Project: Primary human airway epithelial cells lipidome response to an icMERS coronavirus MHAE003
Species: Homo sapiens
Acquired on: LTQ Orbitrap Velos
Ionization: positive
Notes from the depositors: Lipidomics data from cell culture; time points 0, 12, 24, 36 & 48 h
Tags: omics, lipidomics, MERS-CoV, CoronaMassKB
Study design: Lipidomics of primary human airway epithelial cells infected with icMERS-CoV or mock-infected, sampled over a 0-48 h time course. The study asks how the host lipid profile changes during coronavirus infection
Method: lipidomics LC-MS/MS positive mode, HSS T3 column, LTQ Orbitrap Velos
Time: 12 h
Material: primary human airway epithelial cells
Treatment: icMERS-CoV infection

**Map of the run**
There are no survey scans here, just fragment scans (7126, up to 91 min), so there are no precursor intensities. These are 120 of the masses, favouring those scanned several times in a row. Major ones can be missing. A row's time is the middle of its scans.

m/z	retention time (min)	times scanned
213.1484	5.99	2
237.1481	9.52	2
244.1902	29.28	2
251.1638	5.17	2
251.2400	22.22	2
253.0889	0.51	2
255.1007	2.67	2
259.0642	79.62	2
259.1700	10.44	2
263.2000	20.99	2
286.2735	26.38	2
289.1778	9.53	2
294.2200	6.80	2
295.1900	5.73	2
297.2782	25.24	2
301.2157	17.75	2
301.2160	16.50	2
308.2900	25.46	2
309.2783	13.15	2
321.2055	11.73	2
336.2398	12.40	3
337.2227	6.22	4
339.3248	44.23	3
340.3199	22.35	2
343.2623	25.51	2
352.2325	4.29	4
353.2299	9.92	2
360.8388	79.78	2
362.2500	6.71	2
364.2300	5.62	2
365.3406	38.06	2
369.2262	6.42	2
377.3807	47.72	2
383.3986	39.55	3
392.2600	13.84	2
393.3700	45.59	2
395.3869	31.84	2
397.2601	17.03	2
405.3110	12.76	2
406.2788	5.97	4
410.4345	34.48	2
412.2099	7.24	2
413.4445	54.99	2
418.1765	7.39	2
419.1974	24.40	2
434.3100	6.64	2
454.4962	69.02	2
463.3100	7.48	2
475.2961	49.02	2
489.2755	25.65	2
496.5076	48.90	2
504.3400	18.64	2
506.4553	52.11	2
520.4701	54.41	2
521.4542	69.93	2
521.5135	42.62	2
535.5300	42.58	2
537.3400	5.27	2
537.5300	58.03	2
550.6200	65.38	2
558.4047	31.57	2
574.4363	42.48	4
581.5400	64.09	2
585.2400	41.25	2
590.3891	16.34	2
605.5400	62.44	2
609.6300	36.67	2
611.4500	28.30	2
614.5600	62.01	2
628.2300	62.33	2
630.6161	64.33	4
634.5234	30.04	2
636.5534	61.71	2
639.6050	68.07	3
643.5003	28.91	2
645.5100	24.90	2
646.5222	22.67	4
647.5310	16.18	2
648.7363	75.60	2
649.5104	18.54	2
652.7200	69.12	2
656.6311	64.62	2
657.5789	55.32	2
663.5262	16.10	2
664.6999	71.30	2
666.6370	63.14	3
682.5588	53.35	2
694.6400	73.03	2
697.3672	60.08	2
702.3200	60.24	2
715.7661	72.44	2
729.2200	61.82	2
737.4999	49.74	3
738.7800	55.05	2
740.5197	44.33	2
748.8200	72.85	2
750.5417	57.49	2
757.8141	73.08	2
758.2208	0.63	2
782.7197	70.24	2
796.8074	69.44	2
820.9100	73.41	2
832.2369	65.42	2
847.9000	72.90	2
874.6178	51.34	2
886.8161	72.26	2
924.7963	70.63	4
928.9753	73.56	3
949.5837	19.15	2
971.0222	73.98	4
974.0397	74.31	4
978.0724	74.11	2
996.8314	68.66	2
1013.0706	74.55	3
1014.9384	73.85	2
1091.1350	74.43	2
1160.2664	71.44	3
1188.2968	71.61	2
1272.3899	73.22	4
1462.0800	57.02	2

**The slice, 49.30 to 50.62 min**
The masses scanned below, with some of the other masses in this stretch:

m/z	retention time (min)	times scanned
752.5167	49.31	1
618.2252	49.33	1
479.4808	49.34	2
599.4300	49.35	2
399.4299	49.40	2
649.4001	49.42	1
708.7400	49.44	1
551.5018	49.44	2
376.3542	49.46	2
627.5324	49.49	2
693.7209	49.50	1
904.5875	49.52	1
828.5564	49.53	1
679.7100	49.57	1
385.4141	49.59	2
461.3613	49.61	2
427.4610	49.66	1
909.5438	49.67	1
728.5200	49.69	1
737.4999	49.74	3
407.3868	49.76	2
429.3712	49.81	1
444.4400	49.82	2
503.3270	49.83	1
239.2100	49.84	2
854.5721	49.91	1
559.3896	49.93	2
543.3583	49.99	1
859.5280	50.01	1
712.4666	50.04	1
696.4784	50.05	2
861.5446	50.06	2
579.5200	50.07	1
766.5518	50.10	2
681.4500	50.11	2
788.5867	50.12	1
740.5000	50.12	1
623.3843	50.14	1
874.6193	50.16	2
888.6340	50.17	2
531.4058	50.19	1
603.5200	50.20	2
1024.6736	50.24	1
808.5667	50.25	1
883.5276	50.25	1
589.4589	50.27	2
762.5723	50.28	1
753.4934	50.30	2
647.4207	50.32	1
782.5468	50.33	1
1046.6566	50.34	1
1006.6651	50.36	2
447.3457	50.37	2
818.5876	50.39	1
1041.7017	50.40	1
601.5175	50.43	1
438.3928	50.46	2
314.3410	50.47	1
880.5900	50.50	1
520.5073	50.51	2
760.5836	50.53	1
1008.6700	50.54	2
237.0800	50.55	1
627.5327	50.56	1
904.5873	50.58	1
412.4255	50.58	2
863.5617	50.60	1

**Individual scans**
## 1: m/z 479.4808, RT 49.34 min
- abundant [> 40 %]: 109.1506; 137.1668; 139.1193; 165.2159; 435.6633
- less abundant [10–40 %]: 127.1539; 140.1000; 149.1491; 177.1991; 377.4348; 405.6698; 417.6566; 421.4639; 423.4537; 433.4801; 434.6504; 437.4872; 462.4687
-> Ion formula probably C32H63O2+. This scan alone may not settle the call. Much of the strong signal is not assigned to this ion.

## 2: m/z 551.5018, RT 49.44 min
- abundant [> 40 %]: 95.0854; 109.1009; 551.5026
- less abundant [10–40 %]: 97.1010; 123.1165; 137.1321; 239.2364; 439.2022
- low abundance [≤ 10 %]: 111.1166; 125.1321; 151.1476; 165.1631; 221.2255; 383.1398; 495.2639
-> Ion formula C35H67O4+; adduct and structure open. Estimated probability 1.00. Likely class: Glycerolipids.
Peaks:
- 95.0854: C7H11+
- 97.1010: C7H13+
- 109.1009: C8H13+
- 111.1166: C8H15+
- 123.1165: C9H15+
- 125.1321: C9H17+
- 137.1321: C10H17+
- 151.1476: C11H19+
- 165.1631: C12H21+
- 221.2255: C16H29+
- 239.2364: C16H31O+
- 551.5026: C35H67O4+ precursor

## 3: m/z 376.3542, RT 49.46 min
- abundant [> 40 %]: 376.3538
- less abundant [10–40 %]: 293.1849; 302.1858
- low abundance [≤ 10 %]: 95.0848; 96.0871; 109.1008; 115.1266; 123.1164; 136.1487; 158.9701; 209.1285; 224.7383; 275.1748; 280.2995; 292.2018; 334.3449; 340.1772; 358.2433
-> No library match. No formula scored well. Mass differences fit C2H2O to 334.3449. Fragments with one fitting formula: 123.1164 C9H15+, 109.1008 C8H13+, 95.0848 C7H11+.

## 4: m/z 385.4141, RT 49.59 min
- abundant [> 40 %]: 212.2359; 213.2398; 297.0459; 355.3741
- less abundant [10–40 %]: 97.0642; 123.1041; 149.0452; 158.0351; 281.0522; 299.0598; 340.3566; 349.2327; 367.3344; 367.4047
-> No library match. No formula scored well. Mass differences fit H2O to 367.4047, C2H7N to 340.3566.

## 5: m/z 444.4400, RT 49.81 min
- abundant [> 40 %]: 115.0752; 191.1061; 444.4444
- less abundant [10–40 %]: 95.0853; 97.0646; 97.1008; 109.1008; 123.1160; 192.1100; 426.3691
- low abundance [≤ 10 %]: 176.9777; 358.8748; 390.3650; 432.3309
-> Ion formula probably C27H58NO3+. This scan alone may not settle the call. Estimated probability 0.68.
Peaks:
- 95.0853: C7H11+
- 97.0646: C6H9O+
- 97.1008: C7H13+
- 109.1008: C8H13+
- 115.0752: C6H11O2+
- 123.1160: C9H15+
- 444.4444: C27H58NO3+ precursor

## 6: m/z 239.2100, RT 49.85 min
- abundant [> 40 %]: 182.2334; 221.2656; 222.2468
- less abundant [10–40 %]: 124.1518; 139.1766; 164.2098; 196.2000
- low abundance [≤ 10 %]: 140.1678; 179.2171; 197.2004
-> Ion formula C14H27N2O+; adduct and structure open. This scan alone may not settle the call. Much of the strong signal is not assigned to this ion.

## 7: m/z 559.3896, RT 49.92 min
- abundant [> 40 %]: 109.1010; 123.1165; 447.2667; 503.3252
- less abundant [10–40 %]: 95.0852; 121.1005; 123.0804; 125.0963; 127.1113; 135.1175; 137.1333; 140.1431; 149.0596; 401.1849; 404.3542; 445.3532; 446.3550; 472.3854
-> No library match. No formula scored well. Mass differences fit C4H8 to 503.3252. Fragments with one fitting formula: 140.1431 C9H18N+, 137.1333 C10H17+, 135.1175 C10H15+, 125.0963 C8H13O+, 123.1165 C9H15+, 121.1005 C9H13+, 109.1010 C8H13+, 95.0852 C7H11+.

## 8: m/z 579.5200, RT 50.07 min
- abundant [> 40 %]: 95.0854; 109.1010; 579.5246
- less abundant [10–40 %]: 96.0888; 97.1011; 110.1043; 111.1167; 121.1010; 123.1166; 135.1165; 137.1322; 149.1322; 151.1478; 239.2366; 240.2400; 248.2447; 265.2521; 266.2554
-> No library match. No formula scored well. Fragments with one fitting formula: 151.1478 C11H19+, 149.1322 C11H17+, 137.1322 C10H17+, 135.1165 C10H15+, 123.1166 C9H15+, 121.1010 C9H13+, 111.1167 C8H15+, 109.1010 C8H13+, 97.1011 C7H13+, 95.0854 C7H11+.

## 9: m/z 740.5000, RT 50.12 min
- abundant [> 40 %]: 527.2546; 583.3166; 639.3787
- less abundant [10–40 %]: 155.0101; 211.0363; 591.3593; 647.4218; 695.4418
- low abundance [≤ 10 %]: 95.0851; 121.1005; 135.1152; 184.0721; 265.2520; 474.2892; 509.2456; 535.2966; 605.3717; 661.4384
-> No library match. No formula scored well. Mass differences fit C2H7N to 695.4418. Fragments with one fitting formula: 95.0851 C7H11+.

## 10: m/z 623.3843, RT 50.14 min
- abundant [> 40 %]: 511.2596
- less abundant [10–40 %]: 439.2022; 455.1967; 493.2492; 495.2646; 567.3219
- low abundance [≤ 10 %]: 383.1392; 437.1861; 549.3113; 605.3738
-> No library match. Ranked ion formulas (unconfirmed): C45H51O2+ 0.69; C40H51N2O4+ 0.10. Top candidate: [M+H]+ of C45H50O2. Under C45H51O2+: assigned product ions: 567.3219 C41H43O2+, 549.3113 C41H41O+, 511.2596 C37H35O2+, 495.2646 C37H35O+, 493.2492 C37H33O+, 455.1967 C33H27O2+, 439.2022 C33H27O+, 437.1861 C33H25O+. Mass differences fit C4H8 to 567.3219.

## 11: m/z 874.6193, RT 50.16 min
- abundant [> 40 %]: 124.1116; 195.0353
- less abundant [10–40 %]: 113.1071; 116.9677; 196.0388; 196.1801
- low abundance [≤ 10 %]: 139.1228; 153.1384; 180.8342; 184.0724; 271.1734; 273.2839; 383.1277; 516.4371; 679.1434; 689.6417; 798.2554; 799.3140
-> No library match. No formula scored well. Fragments with one fitting formula: 139.1228 C8H15N2+, 124.1116 C8H14N+, 113.1071 C6H13N2+.

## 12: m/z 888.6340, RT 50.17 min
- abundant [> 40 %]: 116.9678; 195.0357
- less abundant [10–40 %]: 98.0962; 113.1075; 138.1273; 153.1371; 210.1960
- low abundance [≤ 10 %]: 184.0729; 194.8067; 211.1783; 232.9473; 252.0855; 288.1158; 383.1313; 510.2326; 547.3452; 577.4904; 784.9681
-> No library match. No formula scored well. Fragments with one fitting formula: 138.1273 C9H16N+, 113.1075 C6H13N2+, 98.0962 C6H12N+.

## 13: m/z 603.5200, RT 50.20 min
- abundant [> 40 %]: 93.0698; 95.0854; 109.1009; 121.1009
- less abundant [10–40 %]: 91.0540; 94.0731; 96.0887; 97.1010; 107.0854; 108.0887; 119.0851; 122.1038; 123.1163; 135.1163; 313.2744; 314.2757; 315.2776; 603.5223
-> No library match. No formula scored well. Fragments with one fitting formula: 135.1163 C10H15+, 123.1163 C9H15+, 121.1009 C9H13+, 119.0851 C9H11+, 109.1009 C8H13+, 107.0854 C8H11+, 97.1010 C7H13+, 95.0854 C7H11+, 93.0698 C7H9+, 91.0540 C7H7+.

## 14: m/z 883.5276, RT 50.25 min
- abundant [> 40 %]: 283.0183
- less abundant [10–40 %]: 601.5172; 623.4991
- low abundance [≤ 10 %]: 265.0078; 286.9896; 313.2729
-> Likely formula C45H81O13P ([M+Na]+, ion C45H81NaO13P+). Estimated probability 0.96. Likely class: Glycerophospholipids.
Peaks:
- 283.0183: C6H13NaO9P+
- 313.2729: C19H37O3+

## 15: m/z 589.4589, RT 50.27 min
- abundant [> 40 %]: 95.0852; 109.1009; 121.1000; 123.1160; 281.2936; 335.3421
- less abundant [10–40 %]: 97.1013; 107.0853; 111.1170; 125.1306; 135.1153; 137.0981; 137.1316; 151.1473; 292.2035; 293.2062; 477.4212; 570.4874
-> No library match. No formula scored well. Fragments with one fitting formula: 151.1473 C11H19+, 137.1316 C10H17+, 123.1160 C9H15+, 111.1170 C8H15+, 109.1009 C8H13+, 107.0853 C8H11+, 97.1013 C7H13+, 95.0852 C7H11+.

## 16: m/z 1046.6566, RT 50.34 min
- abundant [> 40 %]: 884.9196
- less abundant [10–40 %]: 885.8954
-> Ion formula probably C52H97NNaO18+. This scan alone may not settle the call.

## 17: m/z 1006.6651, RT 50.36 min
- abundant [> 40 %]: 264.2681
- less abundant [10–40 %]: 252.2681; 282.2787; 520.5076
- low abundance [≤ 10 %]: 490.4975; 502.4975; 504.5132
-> Likely formula C52H97NO18 ([M+H-H2O]+, ion C52H96NO17+). Estimated probability 0.98. Likely class: Sphingolipids.
Structure candidates for C52H97NO18 [M+H-H2O]+, most likely first:
- CCCCCCCCCCCCCC=CC(O)C(COC1OC(CO)C(OC2OC(CO)C(OC3OC(CO)C(O)C(O)C3O)C(O)C2O)C(O)C1O)NC(=O)CCCCCCCCCCCCCCC (0.24)
- iGb3Cer d18:1/16:0, CCCCCCCCCCCCCC=CC(O)C(COC1OC(CO)C(OC2OC(CO)C(O)C(OC3OC(CO)C(O)C(O)C3O)C2O)C(O)C1O)NC(=O)CCCCCCCCCCCCCCC (0.06)
- CCCCCCCCCCCCCC=CC(O)C(COC1OC(COC2OC(COC3OC(CO)C(O)C(O)C3O)C(O)C(O)C2O)C(O)C(O)C1O)NC(=O)CCCCCCCCCCCCCCC (0.04)
- none of these (0.66)
Peaks:
- 252.2681: C17H34N+
- 264.2681: C18H34N+
- 282.2787: C18H36NO+
- 502.4975: C34H64NO+
- 504.5132: C34H66NO+

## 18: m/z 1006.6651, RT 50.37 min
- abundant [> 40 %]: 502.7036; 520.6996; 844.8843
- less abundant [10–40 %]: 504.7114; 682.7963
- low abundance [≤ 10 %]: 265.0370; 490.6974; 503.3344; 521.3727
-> Ion formula C52H96NO17+; adduct and structure open. This scan alone may not settle the call. Much of the strong signal is not assigned to this ion.

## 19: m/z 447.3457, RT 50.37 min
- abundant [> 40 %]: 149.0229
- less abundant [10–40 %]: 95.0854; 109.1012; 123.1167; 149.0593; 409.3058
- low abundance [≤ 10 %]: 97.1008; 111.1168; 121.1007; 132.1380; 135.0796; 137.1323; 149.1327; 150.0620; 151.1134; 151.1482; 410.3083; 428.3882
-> Ion formula probably C28H47O4+. Estimated probability 0.86.
Peaks:
- 95.0854: C7H11+
- 97.1008: C7H13+
- 109.1012: C8H13+
- 121.1007: C9H13+
- 123.1167: C9H15+
- 135.0796: C9H11O+
- 137.1323: C10H17+
- 149.0229: C8H5O3+
- 149.0593: C9H9O2+
- 149.1327: C11H17+
- 151.1482: C11H19+

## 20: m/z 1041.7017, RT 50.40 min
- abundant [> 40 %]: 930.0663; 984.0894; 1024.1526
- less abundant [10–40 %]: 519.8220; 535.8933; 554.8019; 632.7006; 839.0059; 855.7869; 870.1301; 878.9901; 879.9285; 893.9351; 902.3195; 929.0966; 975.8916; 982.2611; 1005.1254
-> Ion formula probably C52H101N2O18+. This ion alone may not settle the call. Much of the strong signal is not assigned to this ion.

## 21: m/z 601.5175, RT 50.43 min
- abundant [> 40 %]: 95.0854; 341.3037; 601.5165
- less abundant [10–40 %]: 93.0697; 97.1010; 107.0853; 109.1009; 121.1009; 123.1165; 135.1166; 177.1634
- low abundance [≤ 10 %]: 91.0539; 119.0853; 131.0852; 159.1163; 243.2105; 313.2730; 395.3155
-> Ion formula probably C39H69O4+.
Peaks:
- 91.0539: C7H7+
- 93.0697: C7H9+
- 95.0854: C7H11+
- 97.1010: C7H13+
- 107.0853: C8H11+
- 109.1009: C8H13+
- 119.0853: C9H11+
- 121.1009: C9H13+
- 123.1165: C9H15+
- 131.0852: C10H11+
- 135.1166: C10H15+
- 159.1163: C12H15+
- 177.1634: C13H21+
- 243.2105: C18H27+
- 313.2730: C19H37O3+
- 341.3037: C21H41O3+
- 395.3155: C24H43O4+
- 601.5165: C39H69O4+ precursor

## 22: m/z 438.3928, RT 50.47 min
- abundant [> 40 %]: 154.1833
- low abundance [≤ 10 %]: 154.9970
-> Ion formula probably C27H52NO3+. Much of the strong signal is not assigned to this ion.

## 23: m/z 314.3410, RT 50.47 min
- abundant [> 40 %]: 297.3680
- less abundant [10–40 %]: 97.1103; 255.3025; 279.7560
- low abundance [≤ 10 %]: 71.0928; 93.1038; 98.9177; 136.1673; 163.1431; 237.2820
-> Ion formula C20H44NO+; adduct and structure open. This scan alone may not settle the call. Much of the strong signal is not assigned to this ion.

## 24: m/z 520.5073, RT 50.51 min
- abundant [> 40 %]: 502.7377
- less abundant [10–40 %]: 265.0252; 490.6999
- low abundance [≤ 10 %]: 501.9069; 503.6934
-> Ion formula probably C34H66NO2+. Much of the strong signal is not assigned to this ion.

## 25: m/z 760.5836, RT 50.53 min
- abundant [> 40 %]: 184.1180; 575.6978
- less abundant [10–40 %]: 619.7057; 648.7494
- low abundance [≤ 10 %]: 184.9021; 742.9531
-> Ion formula probably C42H83NO8P+. This scan alone may not settle the call. Much of the strong signal is not assigned to this ion.

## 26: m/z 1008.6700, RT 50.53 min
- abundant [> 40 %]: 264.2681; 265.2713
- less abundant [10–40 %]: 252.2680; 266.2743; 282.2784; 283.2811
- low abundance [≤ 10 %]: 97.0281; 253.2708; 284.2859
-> Ion formula probably C52H96NO17+. The selected precursor is its M+2 isotope peak. Estimated probability 0.72.

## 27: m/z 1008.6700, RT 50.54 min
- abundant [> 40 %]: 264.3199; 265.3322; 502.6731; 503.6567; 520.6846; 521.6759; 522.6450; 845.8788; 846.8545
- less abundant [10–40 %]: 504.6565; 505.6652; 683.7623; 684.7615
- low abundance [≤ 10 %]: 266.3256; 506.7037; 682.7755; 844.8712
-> Ion formula probably C52H96NO17+. The selected precursor is its M+2 isotope peak.

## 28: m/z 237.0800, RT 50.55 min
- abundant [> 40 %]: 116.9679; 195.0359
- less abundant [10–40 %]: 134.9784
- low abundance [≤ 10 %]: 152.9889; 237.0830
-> Reads as inorganic or metal-containing ion. Estimated probability 0.93.

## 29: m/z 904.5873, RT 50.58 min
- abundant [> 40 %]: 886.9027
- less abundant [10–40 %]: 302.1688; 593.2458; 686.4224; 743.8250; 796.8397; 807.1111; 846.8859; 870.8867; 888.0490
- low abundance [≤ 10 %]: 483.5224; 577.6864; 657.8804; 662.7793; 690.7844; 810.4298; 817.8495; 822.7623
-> Ion formula probably C47H87NO13P+. Much of the strong signal is not assigned to this ion.

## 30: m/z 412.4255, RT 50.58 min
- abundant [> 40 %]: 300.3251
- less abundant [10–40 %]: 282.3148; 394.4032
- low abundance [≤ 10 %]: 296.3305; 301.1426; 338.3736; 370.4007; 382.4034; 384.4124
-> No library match. Ranked ion formulas (unconfirmed): C25H54N3O+ 0.13.

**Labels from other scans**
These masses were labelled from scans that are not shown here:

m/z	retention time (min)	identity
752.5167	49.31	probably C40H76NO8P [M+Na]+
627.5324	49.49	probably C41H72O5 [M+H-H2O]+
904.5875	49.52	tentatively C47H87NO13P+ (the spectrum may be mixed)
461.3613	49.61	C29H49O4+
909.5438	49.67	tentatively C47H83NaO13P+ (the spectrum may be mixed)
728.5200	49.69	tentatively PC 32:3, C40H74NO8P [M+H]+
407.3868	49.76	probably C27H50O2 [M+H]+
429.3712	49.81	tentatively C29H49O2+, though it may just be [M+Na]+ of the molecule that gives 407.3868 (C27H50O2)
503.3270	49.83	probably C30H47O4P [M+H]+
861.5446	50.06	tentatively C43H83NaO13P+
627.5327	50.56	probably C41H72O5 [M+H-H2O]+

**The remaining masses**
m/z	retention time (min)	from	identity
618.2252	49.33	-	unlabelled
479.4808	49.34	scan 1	tentatively C32H63O2+ (the spectrum may be mixed)
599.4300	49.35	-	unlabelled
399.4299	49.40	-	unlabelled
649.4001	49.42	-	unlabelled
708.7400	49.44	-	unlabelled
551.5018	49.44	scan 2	C35H67O4+
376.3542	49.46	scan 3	unlabelled
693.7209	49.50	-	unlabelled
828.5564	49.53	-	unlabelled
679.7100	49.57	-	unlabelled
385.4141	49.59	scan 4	unlabelled
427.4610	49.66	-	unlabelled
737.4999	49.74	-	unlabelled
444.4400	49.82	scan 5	tentatively C27H58NO3+
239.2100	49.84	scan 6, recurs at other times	probably C14H27N2O+ (the spectrum may be mixed) (perhaps background, or a peak's tail)
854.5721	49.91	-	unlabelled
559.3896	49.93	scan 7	unlabelled
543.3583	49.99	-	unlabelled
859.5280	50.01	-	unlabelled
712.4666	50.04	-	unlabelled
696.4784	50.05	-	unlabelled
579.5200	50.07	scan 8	unlabelled
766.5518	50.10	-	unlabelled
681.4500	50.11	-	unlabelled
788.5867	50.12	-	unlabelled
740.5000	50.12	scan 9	unlabelled
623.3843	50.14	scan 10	unlabelled
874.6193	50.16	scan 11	unlabelled
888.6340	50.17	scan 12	unlabelled
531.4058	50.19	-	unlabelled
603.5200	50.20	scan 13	unlabelled
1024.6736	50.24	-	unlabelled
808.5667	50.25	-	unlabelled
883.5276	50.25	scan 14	probably C45H81O13P [M+Na]+
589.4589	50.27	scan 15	unlabelled
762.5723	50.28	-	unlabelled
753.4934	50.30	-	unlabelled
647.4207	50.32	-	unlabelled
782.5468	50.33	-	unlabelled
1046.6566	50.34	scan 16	tentatively C52H97NNaO18+
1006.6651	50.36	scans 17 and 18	probably C52H97NO18 [M+H-H2O]+
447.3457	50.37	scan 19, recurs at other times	tentatively C28H47O4+ (perhaps background, or a peak's tail)
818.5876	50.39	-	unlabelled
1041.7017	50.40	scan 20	tentatively C52H101N2O18+ (the spectrum may be mixed)
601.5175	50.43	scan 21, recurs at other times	tentatively C39H69O4+ (perhaps background, or a peak's tail)
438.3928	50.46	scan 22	tentatively C27H52NO3+ (the spectrum may be mixed)
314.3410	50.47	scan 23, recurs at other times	probably C20H44NO+ (the spectrum may be mixed) (perhaps background, or a peak's tail)
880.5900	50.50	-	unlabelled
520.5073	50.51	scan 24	tentatively C34H66NO2+ (the spectrum may be mixed)
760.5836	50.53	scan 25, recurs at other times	tentatively C42H83NO8P+ (the spectrum may be mixed) (perhaps background, or a peak's tail)
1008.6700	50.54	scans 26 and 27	perhaps an isotope peak of C52H96NO17+
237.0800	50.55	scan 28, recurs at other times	probably an inorganic or metal-containing ion (perhaps background, or a peak's tail)
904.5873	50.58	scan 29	tentatively C47H87NO13P+ (the spectrum may be mixed)
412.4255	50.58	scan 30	unlabelled
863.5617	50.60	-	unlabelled